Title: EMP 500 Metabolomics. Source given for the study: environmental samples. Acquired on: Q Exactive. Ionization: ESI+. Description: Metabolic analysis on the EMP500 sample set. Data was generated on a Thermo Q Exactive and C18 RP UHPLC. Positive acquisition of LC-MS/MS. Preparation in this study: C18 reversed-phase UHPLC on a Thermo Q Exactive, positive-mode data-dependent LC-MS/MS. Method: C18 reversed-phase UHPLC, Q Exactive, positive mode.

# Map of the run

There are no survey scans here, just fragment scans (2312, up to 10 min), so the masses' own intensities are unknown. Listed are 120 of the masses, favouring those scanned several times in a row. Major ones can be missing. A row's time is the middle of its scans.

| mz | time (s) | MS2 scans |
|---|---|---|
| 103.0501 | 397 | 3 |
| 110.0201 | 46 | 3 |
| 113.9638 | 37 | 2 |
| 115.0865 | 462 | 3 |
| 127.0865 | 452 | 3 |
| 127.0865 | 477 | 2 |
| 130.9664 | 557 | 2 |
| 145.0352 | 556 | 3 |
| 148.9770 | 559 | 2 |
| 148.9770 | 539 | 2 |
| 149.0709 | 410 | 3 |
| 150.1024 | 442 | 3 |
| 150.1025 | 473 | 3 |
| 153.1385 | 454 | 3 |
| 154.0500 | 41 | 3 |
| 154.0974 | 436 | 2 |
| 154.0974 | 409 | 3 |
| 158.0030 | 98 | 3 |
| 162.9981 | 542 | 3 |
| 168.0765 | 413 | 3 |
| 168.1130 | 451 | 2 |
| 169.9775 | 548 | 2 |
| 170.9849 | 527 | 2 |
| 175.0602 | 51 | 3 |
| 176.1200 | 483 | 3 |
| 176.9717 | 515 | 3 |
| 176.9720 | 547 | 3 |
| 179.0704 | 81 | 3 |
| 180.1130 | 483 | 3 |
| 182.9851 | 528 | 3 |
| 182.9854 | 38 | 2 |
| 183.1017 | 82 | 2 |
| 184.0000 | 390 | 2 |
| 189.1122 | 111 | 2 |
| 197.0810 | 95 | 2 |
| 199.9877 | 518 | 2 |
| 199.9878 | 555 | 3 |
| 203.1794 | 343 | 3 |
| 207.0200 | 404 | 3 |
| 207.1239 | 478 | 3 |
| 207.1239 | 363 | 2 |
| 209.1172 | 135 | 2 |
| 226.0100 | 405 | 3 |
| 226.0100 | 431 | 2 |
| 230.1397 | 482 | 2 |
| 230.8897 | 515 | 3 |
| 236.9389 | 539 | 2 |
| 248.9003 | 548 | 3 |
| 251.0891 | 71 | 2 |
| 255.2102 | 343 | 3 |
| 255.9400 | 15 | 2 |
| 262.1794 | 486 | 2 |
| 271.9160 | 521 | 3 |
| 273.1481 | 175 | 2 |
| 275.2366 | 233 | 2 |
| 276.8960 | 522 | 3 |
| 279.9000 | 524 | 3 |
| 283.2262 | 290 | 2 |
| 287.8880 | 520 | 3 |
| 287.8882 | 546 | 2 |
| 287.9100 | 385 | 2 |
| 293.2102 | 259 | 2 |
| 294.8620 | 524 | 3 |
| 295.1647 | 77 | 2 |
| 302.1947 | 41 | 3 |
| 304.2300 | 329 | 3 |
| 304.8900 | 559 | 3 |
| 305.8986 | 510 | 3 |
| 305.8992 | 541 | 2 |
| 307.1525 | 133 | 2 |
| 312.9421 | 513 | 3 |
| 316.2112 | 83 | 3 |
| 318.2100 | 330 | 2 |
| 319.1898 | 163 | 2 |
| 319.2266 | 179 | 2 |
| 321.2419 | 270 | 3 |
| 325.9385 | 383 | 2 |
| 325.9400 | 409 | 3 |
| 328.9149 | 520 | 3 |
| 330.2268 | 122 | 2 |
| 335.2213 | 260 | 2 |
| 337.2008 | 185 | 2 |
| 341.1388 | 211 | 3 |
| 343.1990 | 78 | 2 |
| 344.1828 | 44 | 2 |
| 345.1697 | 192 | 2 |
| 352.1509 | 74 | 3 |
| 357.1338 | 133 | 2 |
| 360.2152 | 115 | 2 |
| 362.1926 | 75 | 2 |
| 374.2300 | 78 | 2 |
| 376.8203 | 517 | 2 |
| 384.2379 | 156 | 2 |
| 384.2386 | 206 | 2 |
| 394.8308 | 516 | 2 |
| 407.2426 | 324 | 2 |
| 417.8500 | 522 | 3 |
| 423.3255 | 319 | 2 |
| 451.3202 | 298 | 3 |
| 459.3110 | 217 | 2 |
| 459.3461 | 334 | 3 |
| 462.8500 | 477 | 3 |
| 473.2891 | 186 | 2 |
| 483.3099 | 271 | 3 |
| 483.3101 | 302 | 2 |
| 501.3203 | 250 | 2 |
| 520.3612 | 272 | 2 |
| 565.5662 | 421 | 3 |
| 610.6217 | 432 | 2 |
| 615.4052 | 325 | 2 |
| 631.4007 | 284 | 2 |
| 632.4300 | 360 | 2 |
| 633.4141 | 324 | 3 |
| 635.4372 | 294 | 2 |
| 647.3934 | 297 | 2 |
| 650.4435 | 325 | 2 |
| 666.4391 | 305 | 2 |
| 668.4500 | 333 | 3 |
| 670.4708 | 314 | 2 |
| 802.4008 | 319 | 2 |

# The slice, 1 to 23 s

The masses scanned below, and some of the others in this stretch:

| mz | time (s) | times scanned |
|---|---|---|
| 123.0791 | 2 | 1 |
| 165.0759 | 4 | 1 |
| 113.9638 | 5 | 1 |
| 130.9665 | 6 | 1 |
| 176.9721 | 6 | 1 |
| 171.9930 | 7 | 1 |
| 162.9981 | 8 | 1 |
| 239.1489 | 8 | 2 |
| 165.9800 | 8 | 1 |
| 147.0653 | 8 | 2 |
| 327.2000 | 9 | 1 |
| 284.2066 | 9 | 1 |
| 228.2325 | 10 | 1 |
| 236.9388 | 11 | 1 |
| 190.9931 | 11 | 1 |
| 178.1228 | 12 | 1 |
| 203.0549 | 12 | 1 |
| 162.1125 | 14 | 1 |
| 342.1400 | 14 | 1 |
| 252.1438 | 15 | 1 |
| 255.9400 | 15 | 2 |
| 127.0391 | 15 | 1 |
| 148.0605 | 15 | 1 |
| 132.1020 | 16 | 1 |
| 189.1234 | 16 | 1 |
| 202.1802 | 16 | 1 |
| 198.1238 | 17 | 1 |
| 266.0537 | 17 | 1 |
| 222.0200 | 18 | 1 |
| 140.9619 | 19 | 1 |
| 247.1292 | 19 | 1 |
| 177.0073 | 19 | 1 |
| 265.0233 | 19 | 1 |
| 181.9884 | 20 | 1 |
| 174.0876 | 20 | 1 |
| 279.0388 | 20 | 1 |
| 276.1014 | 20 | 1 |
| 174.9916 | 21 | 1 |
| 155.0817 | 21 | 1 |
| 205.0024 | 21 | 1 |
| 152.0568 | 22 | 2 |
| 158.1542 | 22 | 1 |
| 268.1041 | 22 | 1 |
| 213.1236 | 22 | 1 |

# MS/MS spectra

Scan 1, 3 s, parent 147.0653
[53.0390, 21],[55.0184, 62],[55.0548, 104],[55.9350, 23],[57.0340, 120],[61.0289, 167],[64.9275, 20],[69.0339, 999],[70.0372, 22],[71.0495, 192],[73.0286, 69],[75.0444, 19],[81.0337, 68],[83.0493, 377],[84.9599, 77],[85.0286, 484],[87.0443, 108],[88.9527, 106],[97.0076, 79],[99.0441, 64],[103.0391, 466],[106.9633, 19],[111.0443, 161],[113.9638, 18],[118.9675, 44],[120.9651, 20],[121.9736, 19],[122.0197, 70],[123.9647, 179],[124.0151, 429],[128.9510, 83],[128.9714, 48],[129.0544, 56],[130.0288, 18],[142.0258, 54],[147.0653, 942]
The ion is C6H11O4+.
Peaks:
- 55.0184 C3H3O+
- 55.0548 C4H7+
- 57.0340 C3H5O+
- 61.0289 C2H5O2+
- 69.0339 C4H5O+
- 71.0495 C4H7O+
- 73.0286 C3H5O2+
- 81.0337 C5H5O+
- 83.0493 C5H7O+
- 85.0286 C4H5O2+
- 87.0443 C4H7O2+
- 99.0441 C5H7O2+
- 103.0391 C4H7O3+
- 111.0443 C6H7O2+
- 129.0544 C6H9O3+
- 147.0653 precursor

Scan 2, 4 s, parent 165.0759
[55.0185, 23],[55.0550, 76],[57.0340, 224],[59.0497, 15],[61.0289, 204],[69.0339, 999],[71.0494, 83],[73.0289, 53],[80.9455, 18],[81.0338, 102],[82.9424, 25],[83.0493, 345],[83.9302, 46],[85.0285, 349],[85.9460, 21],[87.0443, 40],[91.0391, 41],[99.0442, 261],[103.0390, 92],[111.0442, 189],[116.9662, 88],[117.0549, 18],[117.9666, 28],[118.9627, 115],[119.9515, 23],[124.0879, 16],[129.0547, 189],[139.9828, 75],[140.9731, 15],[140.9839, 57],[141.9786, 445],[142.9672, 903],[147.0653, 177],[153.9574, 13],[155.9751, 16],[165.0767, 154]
The ion is C6H13O5+.
Peaks:
- 55.0550 C4H7+
- 57.0340 C3H5O+
- 61.0289 C2H5O2+
- 69.0339 C4H5O+
- 71.0494 C4H7O+
- 73.0289 C3H5O2+
- 81.0338 C5H5O+
- 83.0493 C5H7O+
- 85.0285 C4H5O2+
- 87.0443 C4H7O2+
- 91.0391 C3H7O3+
- 99.0442 C5H7O2+
- 103.0390 C4H7O3+
- 111.0442 C6H7O2+
- 129.0547 C6H9O3+
- 147.0653 C6H11O4+
- 165.0767 precursor

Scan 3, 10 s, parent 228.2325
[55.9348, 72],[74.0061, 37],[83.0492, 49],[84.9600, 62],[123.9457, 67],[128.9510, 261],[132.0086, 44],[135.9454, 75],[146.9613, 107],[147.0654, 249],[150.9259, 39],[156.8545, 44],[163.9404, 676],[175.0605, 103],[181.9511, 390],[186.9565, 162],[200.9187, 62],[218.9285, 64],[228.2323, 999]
Likely inorganic or metal-containing ion.

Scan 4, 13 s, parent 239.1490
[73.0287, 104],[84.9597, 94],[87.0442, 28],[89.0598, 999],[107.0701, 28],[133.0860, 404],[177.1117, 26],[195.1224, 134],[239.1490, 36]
The ion is C10H23O6+. Class: Organooxygen compounds. Possibly formed in the source.
Peaks:
- 73.0287 C3H5O2+
- 89.0598 C4H9O2+
- 195.1224 C8H19O5+
- 239.1490 precursor

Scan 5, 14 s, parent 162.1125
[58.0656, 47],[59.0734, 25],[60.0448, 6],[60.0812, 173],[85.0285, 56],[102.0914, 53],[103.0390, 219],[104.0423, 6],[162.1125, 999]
The ion is C7H16NO3+. Class: Organonitrogen compounds.
Peaks:
- 58.0656 C3H8N+
- 60.0812 C3H10N+
- 85.0285 C4H5O2+
- 102.0914 C5H12NO+
- 103.0390 C4H7O3+
- 162.1125 precursor

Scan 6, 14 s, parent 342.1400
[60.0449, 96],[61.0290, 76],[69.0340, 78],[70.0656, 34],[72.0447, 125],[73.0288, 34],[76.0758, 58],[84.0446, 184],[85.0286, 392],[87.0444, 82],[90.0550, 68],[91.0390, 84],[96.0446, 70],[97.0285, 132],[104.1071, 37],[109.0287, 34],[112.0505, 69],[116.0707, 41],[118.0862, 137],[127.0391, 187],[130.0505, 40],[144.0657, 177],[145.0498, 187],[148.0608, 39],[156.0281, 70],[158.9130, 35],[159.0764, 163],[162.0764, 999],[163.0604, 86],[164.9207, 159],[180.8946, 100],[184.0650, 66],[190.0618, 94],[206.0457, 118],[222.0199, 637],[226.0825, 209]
Best ion formula, uncertain: C12H24NO10+.
Possible structures for C12H23NO10 [M+H]+ (probability):
- 25% Trehalosamine, NC1C(OC2OC(CO)C(O)C(O)C2O)OC(CO)C(O)C1O
- 9% 6-(alpha-glucosaminyl)-1D-myo-inositol, NC1C(OC2C(O)C(O)C(O)C(O)C2O)OC(CO)C(O)C1O
- 66% other
Peaks:
- 60.0449 C2H6NO+
- 61.0290 C2H5O2+
- 69.0340 C4H5O+
- 72.0447 C3H6NO+
- 76.0758 C3H10NO+
- 84.0446 C4H6NO+
- 85.0286 C4H5O2+
- 87.0444 C4H7O2+
- 90.0550 C3H8NO2+
- 91.0390 C3H7O3+
- 96.0446 C5H6NO+
- 97.0285 C5H5O2+
- 116.0707 C5H10NO2+
- 118.0862 C5H12NO2+
- 127.0391 C6H7O3+
- 130.0505 C5H8NO3+
- 144.0657 C6H10NO3+
- 145.0498 C6H9O4+
- 162.0764 C6H12NO4+
- 163.0604 C6H11O5+

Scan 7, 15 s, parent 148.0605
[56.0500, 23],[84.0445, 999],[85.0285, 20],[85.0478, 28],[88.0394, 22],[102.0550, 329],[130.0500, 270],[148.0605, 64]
Putatively glutamic acid (C5H9NO4, [M+H]+): NC(CCC(=O)O)C(=O)O Regioisomers cannot be ruled out by MS2. Belongs to Carboxylic acids and derivatives.
Peaks:
- 56.0500 C3H6N+
- 84.0445 C4H6NO+
- 85.0285 C4H5O2+
- 102.0550 C4H8NO2+
- 130.0500 C5H8NO3+
- 148.0605 precursor

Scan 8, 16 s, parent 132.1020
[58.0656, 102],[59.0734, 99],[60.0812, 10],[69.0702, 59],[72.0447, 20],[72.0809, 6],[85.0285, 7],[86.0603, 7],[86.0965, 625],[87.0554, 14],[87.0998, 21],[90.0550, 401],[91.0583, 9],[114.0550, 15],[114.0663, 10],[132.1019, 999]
The ion is C6H14NO2+. Class: Carboxylic acids and derivatives.
Peaks:
- 58.0656 C3H8N+
- 69.0702 C5H9+
- 86.0965 C5H12N+
- 90.0550 C3H8NO2+
- 132.1019 precursor

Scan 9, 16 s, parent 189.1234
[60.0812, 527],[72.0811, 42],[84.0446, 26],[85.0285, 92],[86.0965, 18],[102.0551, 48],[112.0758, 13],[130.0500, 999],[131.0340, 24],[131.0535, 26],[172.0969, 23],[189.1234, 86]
The ion is C8H17N2O3+.
Peaks:
- 60.0812 C3H10N+
- 72.0811 C4H10N+
- 85.0285 C4H5O2+
- 102.0551 C4H8NO2+
- 130.0500 C5H8NO3+
- 189.1234 precursor

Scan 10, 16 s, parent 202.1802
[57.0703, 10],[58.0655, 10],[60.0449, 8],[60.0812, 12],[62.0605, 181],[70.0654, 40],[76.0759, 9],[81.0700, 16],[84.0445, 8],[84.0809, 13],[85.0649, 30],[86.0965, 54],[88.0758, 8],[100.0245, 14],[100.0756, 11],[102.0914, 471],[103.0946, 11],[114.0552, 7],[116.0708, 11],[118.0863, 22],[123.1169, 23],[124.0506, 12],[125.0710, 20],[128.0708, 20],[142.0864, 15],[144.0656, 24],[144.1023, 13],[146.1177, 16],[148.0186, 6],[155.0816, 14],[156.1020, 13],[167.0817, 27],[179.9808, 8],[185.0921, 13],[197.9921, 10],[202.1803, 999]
Tentative: 4-Hydroxy-1-(2-hydroxyethyl)-2,2,6,6-tetramethylpiperidine (C11H23NO2, [M+H]+), OC1CC(C)(C)N(CCO)C(C)(C)C1, or a close isomer.
Peaks:
- 62.0605 C2H8NO+
- 81.0700 C6H9+
- 84.0809 C5H10N+
- 85.0649 C5H9O+
- 88.0758 C4H10NO+
- 102.0914 C5H12NO+
- 123.1169 C9H15+
- 146.1177 C7H16NO2+
- 202.1803 precursor

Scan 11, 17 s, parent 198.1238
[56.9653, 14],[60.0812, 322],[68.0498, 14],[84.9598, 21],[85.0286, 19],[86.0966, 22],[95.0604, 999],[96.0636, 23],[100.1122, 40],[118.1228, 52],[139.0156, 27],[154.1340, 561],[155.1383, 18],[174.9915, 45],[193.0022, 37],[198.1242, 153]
Likely Hercynine, C[N+](C)(C)C(Cc1cnc[nH]1)C(=O)[O-] (C9H15N3O2, [M+H]+). Class: Carboxylic acids and derivatives.
Possible structures for C9H15N3O2 [M+H]+ (probability):
- 70% Hercynine, C[N+](C)(C)C(Cc1cnc[nH]1)C(=O)[O-]
- 30% other
Peaks:
- 60.0812 C3H10N+ protonated trimethylamine
- 95.0604 C5H7N2+
- 154.1340 C8H16N3+
- 198.1242 precursor

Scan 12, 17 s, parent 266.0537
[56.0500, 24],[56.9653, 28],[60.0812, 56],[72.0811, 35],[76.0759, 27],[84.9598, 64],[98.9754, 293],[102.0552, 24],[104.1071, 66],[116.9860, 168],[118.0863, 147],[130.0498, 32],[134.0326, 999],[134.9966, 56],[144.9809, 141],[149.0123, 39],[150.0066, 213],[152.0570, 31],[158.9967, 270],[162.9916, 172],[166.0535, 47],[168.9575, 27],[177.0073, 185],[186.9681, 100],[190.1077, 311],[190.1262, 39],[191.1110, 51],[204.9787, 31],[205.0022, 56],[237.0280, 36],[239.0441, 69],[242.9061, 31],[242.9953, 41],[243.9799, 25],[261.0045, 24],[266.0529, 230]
Low-mass fragments fit 118.0863 C5H12NO2+, 60.0812 C3H10N+.

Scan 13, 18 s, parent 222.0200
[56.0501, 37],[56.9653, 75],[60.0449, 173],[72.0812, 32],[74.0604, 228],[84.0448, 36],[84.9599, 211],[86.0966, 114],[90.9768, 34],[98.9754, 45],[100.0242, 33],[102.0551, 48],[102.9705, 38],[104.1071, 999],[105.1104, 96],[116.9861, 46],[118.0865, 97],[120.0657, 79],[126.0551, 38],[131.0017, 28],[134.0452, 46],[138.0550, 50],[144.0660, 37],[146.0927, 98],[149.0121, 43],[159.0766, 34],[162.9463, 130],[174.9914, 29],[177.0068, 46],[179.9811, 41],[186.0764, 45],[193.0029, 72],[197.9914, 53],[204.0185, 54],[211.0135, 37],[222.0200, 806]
Best ion formula, uncertain: C5H13KNO4S+. A better scan would help confirm this.

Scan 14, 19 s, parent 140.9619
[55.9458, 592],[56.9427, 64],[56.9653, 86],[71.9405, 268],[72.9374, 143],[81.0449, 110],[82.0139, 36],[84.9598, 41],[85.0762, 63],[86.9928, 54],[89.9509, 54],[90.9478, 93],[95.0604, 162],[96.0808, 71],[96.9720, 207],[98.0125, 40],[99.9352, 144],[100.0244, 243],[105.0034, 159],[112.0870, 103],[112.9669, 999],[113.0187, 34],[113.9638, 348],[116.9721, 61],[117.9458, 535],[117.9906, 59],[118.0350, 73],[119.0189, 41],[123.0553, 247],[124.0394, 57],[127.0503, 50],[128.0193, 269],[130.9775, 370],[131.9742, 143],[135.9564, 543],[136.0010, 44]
Likely inorganic or metal-containing ion.

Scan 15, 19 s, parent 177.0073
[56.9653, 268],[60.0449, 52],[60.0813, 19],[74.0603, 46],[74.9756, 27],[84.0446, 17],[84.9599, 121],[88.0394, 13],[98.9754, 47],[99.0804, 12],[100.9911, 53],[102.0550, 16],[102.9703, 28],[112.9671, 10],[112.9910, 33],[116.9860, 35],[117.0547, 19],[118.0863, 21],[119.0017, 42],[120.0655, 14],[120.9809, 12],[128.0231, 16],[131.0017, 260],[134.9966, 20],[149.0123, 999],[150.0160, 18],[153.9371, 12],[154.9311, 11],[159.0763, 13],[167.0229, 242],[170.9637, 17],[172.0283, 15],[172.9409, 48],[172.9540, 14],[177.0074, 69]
Reads as calcium adduct ion (CaC4H9O5+).

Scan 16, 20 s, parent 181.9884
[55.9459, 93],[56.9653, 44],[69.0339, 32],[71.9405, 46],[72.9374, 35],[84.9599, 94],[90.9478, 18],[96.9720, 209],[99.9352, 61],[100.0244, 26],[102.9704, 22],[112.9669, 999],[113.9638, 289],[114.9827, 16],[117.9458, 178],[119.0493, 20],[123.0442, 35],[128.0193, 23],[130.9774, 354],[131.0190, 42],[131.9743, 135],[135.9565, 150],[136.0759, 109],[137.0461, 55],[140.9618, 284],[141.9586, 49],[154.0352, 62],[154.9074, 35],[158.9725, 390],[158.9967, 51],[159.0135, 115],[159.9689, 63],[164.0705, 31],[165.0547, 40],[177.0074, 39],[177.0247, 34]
Likely inorganic or metal-containing ion.

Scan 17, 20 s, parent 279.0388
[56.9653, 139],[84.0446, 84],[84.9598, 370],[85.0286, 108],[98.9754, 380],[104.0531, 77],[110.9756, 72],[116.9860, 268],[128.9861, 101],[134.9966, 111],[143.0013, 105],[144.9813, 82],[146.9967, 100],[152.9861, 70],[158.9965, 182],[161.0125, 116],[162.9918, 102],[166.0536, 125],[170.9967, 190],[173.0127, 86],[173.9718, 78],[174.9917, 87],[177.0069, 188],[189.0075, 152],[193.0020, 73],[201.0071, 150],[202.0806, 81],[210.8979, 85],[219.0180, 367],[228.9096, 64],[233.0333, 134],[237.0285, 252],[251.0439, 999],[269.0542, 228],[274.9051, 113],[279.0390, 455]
Reads as calcium adduct ion (CaC8H15O8+).

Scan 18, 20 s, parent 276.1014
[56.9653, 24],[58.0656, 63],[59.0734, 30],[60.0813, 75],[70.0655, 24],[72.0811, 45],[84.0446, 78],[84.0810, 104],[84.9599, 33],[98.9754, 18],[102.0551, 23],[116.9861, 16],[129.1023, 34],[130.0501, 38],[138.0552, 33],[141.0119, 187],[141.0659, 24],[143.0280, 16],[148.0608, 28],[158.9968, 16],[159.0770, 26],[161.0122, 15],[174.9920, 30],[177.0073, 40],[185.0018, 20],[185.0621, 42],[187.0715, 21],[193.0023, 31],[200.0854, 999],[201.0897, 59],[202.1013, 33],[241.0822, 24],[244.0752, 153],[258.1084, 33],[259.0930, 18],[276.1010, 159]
Mass differences fit CH4O to 244.0752. Formula candidates: C10H18N3O4S+ 0.50. If right, neutral C10H17N3O4S, [M+H]+. Assuming C10H18N3O4S+: assigned ions: 244.0752 C9H14N3O3S+, 200.0854 C8H14N3OS+, 141.0119 C5H5N2OS+, 84.0810 C5H10N+, 84.0446 C4H6NO+, 72.0811 C4H10N+, 60.0813 C3H10N+, 58.0656 C3H8N+.

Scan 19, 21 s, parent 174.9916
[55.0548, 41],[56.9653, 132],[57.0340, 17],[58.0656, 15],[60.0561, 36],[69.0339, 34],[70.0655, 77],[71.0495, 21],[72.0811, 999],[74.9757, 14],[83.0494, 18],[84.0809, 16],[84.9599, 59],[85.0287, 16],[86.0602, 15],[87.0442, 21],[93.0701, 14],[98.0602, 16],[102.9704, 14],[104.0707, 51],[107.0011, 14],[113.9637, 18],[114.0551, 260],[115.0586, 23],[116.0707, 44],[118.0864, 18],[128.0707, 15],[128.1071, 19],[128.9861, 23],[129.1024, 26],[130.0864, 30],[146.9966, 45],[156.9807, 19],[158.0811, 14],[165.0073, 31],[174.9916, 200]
Unassigned.

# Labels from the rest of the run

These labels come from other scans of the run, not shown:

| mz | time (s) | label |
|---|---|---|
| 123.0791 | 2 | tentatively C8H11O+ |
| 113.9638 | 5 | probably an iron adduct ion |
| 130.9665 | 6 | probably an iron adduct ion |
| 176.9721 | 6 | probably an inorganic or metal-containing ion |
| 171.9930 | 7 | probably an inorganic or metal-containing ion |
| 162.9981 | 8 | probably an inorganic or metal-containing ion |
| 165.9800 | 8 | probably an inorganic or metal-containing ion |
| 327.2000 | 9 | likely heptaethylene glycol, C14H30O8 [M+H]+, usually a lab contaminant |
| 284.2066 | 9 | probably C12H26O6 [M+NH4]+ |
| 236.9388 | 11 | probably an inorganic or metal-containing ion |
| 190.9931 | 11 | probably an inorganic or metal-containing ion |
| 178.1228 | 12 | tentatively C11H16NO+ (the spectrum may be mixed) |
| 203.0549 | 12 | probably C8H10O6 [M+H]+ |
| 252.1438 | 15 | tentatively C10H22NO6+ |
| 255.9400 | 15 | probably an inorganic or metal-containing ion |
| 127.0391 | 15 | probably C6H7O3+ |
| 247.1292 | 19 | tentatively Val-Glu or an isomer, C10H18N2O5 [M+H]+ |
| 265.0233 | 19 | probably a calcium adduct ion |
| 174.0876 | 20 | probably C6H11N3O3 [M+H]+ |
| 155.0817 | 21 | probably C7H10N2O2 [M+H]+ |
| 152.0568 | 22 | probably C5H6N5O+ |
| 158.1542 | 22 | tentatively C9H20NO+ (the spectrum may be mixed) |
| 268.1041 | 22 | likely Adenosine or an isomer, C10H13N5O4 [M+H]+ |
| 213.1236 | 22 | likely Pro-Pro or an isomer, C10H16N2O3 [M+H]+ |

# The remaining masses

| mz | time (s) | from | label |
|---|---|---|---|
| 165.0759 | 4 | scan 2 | C6H13O5+ |
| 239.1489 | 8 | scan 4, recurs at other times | C10H23O6+ (perhaps background, or a peak's tail) |
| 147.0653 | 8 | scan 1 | C6H11O4+ |
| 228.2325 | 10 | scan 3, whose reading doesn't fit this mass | unassigned |
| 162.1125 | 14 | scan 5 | C7H16NO3+ |
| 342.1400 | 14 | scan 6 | tentatively C12H24NO10+ |
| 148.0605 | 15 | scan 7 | putatively glutamic acid, C5H9NO4 [M+H]+ |
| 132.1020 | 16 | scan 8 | C6H14NO2+ |
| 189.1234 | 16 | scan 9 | C8H17N2O3+ |
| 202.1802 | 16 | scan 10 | tentatively 4-Hydroxy-1-(2-hydroxyethyl)-2,2,6,6-tetramethylpiperidine or an isomer, C11H23NO2 [M+H]+, usually a lab contaminant |
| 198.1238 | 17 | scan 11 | likely Hercynine, C9H15N3O2 [M+H]+ |
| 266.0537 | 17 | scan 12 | unassigned |
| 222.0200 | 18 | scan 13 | tentatively C5H13KNO4S+ |
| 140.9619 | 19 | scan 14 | probably an inorganic or metal-containing ion |
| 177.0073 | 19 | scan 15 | probably a calcium adduct ion |
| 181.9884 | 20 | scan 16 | probably an inorganic or metal-containing ion |
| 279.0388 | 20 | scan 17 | probably a calcium adduct ion |
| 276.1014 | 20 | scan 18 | unassigned |
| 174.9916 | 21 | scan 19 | unassigned |
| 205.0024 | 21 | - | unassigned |